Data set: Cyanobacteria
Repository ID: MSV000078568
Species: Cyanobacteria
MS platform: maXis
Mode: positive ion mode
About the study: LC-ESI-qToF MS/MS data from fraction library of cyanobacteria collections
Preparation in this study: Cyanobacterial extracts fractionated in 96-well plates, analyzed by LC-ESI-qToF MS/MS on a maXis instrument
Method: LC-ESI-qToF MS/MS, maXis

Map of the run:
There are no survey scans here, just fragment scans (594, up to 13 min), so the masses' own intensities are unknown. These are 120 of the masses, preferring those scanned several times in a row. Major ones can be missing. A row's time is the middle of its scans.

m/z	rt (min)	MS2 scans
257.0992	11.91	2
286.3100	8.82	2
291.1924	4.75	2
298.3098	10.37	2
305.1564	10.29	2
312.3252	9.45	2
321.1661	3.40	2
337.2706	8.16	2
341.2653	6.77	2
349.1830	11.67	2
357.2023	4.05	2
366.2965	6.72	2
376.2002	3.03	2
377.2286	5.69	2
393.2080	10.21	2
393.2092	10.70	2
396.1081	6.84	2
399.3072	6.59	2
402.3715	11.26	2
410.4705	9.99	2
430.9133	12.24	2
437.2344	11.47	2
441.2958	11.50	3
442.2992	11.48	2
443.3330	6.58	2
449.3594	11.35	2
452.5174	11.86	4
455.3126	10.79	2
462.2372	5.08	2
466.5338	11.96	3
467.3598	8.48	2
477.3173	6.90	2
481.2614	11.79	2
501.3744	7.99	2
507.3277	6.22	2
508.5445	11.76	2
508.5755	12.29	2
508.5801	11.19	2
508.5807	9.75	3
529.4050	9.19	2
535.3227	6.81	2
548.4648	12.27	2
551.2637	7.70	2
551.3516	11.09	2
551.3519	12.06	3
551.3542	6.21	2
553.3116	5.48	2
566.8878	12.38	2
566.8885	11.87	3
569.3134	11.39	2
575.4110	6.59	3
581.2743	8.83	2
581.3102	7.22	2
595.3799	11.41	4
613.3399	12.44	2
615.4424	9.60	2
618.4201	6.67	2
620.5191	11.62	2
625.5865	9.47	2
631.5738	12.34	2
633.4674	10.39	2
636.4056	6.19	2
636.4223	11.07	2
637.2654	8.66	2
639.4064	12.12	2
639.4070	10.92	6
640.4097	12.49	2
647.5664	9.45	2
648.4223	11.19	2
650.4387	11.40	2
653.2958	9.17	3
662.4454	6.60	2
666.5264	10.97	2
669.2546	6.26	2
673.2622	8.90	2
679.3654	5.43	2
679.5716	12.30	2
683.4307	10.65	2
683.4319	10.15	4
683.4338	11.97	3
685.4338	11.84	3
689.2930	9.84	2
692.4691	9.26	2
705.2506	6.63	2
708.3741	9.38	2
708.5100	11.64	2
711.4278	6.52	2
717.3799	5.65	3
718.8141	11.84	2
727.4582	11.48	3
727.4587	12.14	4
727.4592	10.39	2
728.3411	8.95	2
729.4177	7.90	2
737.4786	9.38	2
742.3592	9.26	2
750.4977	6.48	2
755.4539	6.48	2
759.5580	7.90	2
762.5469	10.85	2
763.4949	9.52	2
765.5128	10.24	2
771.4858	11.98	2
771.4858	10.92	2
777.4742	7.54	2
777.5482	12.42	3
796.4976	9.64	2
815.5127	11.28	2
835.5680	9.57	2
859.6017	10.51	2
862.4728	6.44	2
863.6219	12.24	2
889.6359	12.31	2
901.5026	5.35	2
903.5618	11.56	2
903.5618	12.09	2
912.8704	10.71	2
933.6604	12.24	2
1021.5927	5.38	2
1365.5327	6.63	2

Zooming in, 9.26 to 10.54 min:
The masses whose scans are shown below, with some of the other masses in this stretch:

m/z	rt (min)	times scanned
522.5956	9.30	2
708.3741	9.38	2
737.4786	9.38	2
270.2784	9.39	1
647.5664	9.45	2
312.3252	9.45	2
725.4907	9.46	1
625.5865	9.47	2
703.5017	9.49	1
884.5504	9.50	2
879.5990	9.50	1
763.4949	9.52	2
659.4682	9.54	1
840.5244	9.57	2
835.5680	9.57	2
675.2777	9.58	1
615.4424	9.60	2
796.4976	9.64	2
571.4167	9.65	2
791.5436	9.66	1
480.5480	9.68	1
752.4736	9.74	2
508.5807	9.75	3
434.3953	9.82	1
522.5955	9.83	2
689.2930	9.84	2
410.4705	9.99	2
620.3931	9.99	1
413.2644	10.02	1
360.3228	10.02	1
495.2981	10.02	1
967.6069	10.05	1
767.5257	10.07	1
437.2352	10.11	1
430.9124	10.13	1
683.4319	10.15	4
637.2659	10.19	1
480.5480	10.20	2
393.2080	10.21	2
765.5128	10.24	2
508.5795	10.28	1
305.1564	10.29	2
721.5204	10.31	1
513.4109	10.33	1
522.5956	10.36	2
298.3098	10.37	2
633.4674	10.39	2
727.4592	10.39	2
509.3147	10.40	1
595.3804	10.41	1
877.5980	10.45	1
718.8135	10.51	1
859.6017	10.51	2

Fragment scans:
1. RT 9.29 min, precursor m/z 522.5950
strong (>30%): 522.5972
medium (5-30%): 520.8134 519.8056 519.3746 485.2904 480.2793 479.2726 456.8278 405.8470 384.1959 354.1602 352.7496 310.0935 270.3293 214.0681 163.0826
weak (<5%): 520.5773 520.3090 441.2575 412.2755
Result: Best ion formula, uncertain: C36H76N+. A better scan would help confirm this.

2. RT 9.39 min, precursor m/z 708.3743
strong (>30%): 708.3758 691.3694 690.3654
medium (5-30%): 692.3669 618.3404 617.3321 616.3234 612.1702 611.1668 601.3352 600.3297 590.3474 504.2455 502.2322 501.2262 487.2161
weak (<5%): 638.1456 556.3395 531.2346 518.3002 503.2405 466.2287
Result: Best ion formula, uncertain: C41H50N5O6+. (p = 0.81).
Peak assignments: 708.3758 C41H50N5O6+ (precursor) | 690.3654 C41H48N5O5+ (loss of H2O) | 618.3404 C38H44N5O3+ (loss of C3H6O3) | 504.2455 C29H34N3O5+

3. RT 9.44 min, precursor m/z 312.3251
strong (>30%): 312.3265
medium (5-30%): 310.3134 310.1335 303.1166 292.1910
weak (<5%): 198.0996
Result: Best ion formula, uncertain: C20H42NO+. A better scan would help confirm this.

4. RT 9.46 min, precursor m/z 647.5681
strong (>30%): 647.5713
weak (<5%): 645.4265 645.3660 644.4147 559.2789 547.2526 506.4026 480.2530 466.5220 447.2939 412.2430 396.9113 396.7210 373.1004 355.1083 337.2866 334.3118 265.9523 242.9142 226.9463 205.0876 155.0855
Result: Best ion formula, uncertain: C38H76N2NaO4+. Another ion of the same compound would help confirm this.

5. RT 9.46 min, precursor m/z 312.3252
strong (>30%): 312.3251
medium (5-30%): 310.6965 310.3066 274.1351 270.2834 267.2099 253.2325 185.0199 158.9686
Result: Best ion formula, uncertain: C20H42NO+. A better scan would help confirm this.

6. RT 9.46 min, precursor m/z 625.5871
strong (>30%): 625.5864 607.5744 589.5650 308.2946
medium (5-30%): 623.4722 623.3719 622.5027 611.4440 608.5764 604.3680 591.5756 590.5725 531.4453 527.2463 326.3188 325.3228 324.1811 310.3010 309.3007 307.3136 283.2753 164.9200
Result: Best ion formula, uncertain: C38H77N2O4+. (p = 0.70).
Peak assignments: 625.5864 C38H77N2O4+ (precursor) | 607.5744 C38H75N2O3+ (loss of H2O) | 589.5650 C38H73N2O2+ (loss of 2 H2O) | 325.3228 C20H41N2O+ | 308.2946 C20H38NO+ | 307.3136 C20H39N2+ | 283.2753 C17H35N2O+
Possible structures for C38H76N2O4 [M+H]+ (probability): CCCCCCC(O)CCCCCCCCCCC(=O)NCCNC(=O)CCCCCCCCCCC(O)CCCCCC: 0.09 | CCCCCCCCCCCCCCCCC(O)C(=O)NCCNC(=O)C(O)CCCCCCCCCCCCCCCC: 0.08 | O=C(CCCCCCCCCCCCCCCCCO)NCCNC(=O)CCCCCCCCCCCCCCCCCO: 0.03 | not listed: 0.80

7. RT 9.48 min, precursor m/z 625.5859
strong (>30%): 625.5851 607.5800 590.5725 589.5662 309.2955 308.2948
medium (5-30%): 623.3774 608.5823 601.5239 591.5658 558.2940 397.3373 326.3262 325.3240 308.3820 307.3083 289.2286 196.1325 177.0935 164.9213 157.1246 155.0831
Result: Best ion formula, uncertain: C38H77N2O4+. (p = 0.61). Likely class: Fatty Acyls.
Peak assignments: 625.5851 C38H77N2O4+ (precursor) | 607.5800 C38H75N2O3+ (loss of H2O) | 589.5662 C38H73N2O2+ (loss of 2 H2O) | 325.3240 C20H41N2O+ | 308.2948 C20H38NO+ | 307.3083 C20H39N2+ | 289.2286 C18H29N2O+ | 196.1325 C11H18NO2+ | 155.0831 C7H11N2O2+
Possible structures for C38H76N2O4 [M+H]+ (probability): CCCCCCC(O)CCCCCCCCCCC(=O)NCCNC(=O)CCCCCCCCCCC(O)CCCCCC: 0.08 | CCCCCCCCCCCCCCCCC(O)C(=O)NCCNC(=O)C(O)CCCCCCCCCCCCCCCC: 0.05 | not listed: 0.87

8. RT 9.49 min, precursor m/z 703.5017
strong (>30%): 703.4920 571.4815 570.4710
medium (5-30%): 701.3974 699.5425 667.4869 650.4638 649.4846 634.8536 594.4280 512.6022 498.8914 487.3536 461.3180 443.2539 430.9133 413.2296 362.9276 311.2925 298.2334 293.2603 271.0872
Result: Best ion formula, uncertain: C36H72NaO11+. Another ion of the same compound would help confirm this.

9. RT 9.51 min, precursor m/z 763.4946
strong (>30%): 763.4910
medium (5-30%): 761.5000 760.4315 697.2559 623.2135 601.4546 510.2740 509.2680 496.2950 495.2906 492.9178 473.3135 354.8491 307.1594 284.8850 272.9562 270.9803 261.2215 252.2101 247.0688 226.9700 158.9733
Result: Best ion formula, uncertain: C38H76KO12+. Another ion of the same compound would help confirm this.

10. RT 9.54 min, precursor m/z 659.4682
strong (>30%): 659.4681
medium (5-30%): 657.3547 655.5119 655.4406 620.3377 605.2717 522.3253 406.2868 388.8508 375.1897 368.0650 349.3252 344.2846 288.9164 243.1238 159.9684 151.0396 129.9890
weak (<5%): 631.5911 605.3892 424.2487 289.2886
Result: Best ion formula, uncertain: C34H68NaO10+. Another ion of the same compound would help confirm this.

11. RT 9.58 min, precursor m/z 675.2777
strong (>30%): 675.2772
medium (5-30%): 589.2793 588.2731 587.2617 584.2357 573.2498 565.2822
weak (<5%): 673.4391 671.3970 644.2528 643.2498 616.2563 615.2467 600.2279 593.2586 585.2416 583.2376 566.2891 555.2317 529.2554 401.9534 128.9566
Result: Best ion formula, uncertain: C37H40N4NaO7+. Another ion of the same compound would help confirm this. (p = 0.66).
Peak assignments: 675.2772 C37H40N4NaO7+ (precursor) | 643.2498 C36H36N4NaO6+ (loss of CH4O) | 615.2467 C36H36N2NaO6+ (loss of CH4N2O)

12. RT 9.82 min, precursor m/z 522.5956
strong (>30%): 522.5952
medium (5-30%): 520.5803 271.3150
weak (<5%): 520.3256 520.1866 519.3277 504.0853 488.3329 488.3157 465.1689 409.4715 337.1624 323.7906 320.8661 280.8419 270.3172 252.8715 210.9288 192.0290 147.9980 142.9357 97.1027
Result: Best ion formula, uncertain: C36H76N+.

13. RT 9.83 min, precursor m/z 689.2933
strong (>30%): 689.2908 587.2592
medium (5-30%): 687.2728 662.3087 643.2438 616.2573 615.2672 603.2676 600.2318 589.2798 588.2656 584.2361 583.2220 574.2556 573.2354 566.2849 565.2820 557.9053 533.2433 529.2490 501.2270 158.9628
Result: Likely formula C38H42N4O7 ([M+Na]+, ion C38H42N4NaO7+). Another ion of the same compound would help confirm this. (p = 0.81).
Peak assignments: 689.2908 C38H42N4NaO7+ (precursor) | 643.2438 C37H36N2NaO7+ (loss of CH6N2)

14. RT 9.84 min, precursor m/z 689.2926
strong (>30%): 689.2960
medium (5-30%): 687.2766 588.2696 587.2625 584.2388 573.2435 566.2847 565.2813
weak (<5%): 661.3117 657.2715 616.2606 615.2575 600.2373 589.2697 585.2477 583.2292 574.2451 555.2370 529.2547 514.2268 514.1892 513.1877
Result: Likely formula C38H42N4O7 ([M+Na]+, ion C38H42N4NaO7+). Another ion of the same compound would help confirm this. (p = 0.72).
Peak assignments: 689.2960 C38H42N4NaO7+ (precursor) | 657.2715 C37H38N4NaO6+ (loss of CH4O) | 616.2606 C37H39NNaO6+ (loss of CH3N3O)

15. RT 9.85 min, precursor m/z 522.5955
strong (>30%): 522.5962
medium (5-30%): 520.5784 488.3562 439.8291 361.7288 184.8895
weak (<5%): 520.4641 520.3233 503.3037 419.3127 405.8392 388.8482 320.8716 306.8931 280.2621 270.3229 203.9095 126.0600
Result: Best ion formula, uncertain: C36H76N+. A better scan would help confirm this.

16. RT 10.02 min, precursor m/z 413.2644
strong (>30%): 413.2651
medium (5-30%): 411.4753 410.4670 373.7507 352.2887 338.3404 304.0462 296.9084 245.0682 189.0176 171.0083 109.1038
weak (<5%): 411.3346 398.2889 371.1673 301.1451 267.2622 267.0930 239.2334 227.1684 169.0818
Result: Best ion formula, uncertain: C24H38NaO4+. A better scan would help confirm this.

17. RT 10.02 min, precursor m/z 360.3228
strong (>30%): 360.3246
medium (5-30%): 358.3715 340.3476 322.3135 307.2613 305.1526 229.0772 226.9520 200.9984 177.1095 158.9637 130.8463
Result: The ion is C22H43NNaO+. Another ion of the same compound would help confirm this.

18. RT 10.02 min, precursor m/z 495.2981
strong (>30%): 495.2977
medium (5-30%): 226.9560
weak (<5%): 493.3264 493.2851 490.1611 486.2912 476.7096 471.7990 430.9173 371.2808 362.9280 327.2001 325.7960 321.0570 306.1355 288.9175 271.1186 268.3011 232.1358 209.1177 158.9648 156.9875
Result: Best ion formula, uncertain: C29H45NaO3P+. Another ion of the same compound would help confirm this.

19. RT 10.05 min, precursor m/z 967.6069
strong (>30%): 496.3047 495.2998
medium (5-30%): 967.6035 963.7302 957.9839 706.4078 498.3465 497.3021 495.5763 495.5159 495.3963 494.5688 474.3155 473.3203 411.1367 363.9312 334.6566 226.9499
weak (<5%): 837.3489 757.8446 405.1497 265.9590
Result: Likely formula C29H45O3P ([2M+Na]+, ion C58H90NaO6P2+). (p = 0.76). Likely class: Benzene and substituted derivatives. Another ion of the same compound would help confirm this.
Peak assignments: 967.6035 C58H90NaO6P2+ (precursor) | 495.5159 C33H67O2+

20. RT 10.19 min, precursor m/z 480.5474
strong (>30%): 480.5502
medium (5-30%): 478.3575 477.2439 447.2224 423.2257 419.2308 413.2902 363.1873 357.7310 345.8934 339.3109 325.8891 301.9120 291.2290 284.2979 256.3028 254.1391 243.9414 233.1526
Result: Best ion formula, uncertain: C33H70N+. A better scan would help confirm this.

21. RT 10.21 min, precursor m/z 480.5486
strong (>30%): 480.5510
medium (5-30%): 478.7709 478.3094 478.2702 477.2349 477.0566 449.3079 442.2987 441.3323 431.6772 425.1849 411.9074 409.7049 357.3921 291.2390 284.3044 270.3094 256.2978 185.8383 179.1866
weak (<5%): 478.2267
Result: Best ion formula, uncertain: C33H70N+. A better scan would help confirm this.

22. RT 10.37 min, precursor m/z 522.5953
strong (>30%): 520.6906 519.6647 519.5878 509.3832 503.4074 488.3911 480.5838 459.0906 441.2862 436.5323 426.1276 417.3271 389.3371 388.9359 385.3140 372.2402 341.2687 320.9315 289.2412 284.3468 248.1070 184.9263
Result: Best ion formula, uncertain: C36H76N+. A better scan would help confirm this.

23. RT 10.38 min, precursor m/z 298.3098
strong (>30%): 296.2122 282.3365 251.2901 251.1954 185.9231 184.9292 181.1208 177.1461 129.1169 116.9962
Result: Best ion formula, uncertain: C19H40NO+.

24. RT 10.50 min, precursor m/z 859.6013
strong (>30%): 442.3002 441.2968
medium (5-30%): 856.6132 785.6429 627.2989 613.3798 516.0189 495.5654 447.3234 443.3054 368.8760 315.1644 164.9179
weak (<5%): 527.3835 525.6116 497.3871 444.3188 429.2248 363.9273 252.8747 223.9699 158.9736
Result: The ion is C52H84NaO8+. A better scan would help confirm this. (p = 0.97).
Peak assignments: 497.3871 C29H53O6+

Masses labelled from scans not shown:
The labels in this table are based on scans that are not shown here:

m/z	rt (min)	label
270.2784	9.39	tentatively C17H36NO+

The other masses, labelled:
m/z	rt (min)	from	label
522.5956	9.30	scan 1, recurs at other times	tentatively C36H76N+ (perhaps background, or a peak's tail)
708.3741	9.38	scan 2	tentatively C41H50N5O6+
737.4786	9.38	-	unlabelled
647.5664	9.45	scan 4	tentatively C38H76N2NaO4+
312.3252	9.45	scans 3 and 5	tentatively C20H42NO+
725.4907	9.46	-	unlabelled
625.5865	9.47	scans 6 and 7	tentatively C38H77N2O4+
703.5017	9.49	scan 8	tentatively C36H72NaO11+
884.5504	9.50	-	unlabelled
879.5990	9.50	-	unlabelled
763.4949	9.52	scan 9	tentatively C38H76KO12+
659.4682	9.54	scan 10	tentatively C34H68NaO10+
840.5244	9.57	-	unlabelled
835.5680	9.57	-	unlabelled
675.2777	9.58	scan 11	tentatively C37H40N4NaO7+
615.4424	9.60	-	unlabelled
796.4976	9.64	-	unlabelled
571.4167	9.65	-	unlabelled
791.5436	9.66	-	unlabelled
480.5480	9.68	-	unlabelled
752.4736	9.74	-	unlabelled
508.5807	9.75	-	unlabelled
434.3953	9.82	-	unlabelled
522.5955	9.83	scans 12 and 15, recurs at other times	tentatively C36H76N+ (perhaps background, or a peak's tail)
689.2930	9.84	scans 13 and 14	probably C38H42N4O7 [M+Na]+
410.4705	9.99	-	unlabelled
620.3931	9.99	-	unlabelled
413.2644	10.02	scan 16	tentatively C24H38NaO4+
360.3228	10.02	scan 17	probably C22H43NNaO+
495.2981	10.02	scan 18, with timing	probably [M+Na]+ of the molecule that gives 967.6069 (C29H45O3P)
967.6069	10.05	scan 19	probably C29H45O3P [2M+Na]+
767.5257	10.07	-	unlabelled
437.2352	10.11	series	probably an ethoxylated polymer, one of a series with steps of C2H4O
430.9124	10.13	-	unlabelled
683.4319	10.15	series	probably an ethoxylated polymer, one of a series with steps of C2H4O
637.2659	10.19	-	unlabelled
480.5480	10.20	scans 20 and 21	tentatively C33H70N+
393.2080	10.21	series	probably an ethoxylated polymer, one of a series with steps of C2H4O
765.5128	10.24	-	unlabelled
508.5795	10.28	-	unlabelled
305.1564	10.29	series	probably an ethoxylated polymer, one of a series with steps of C2H4O
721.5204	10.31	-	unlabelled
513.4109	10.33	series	probably an ethoxylated polymer, one of a series with steps of C2H4O
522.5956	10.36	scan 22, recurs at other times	tentatively C36H76N+ (perhaps background, or a peak's tail)
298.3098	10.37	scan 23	tentatively C19H40NO+
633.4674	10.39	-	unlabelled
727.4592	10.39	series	probably an ethoxylated polymer, one of a series with steps of C2H4O
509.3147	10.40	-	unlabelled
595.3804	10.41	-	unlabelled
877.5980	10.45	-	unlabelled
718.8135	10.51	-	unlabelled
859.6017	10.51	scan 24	probably C52H84NaO8+

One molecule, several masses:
- At 10.05 min, 2 masses probably come from one molecule, C29H45O3P: 967.6069 [2M+Na]+ and 495.2981 [M+Na]+.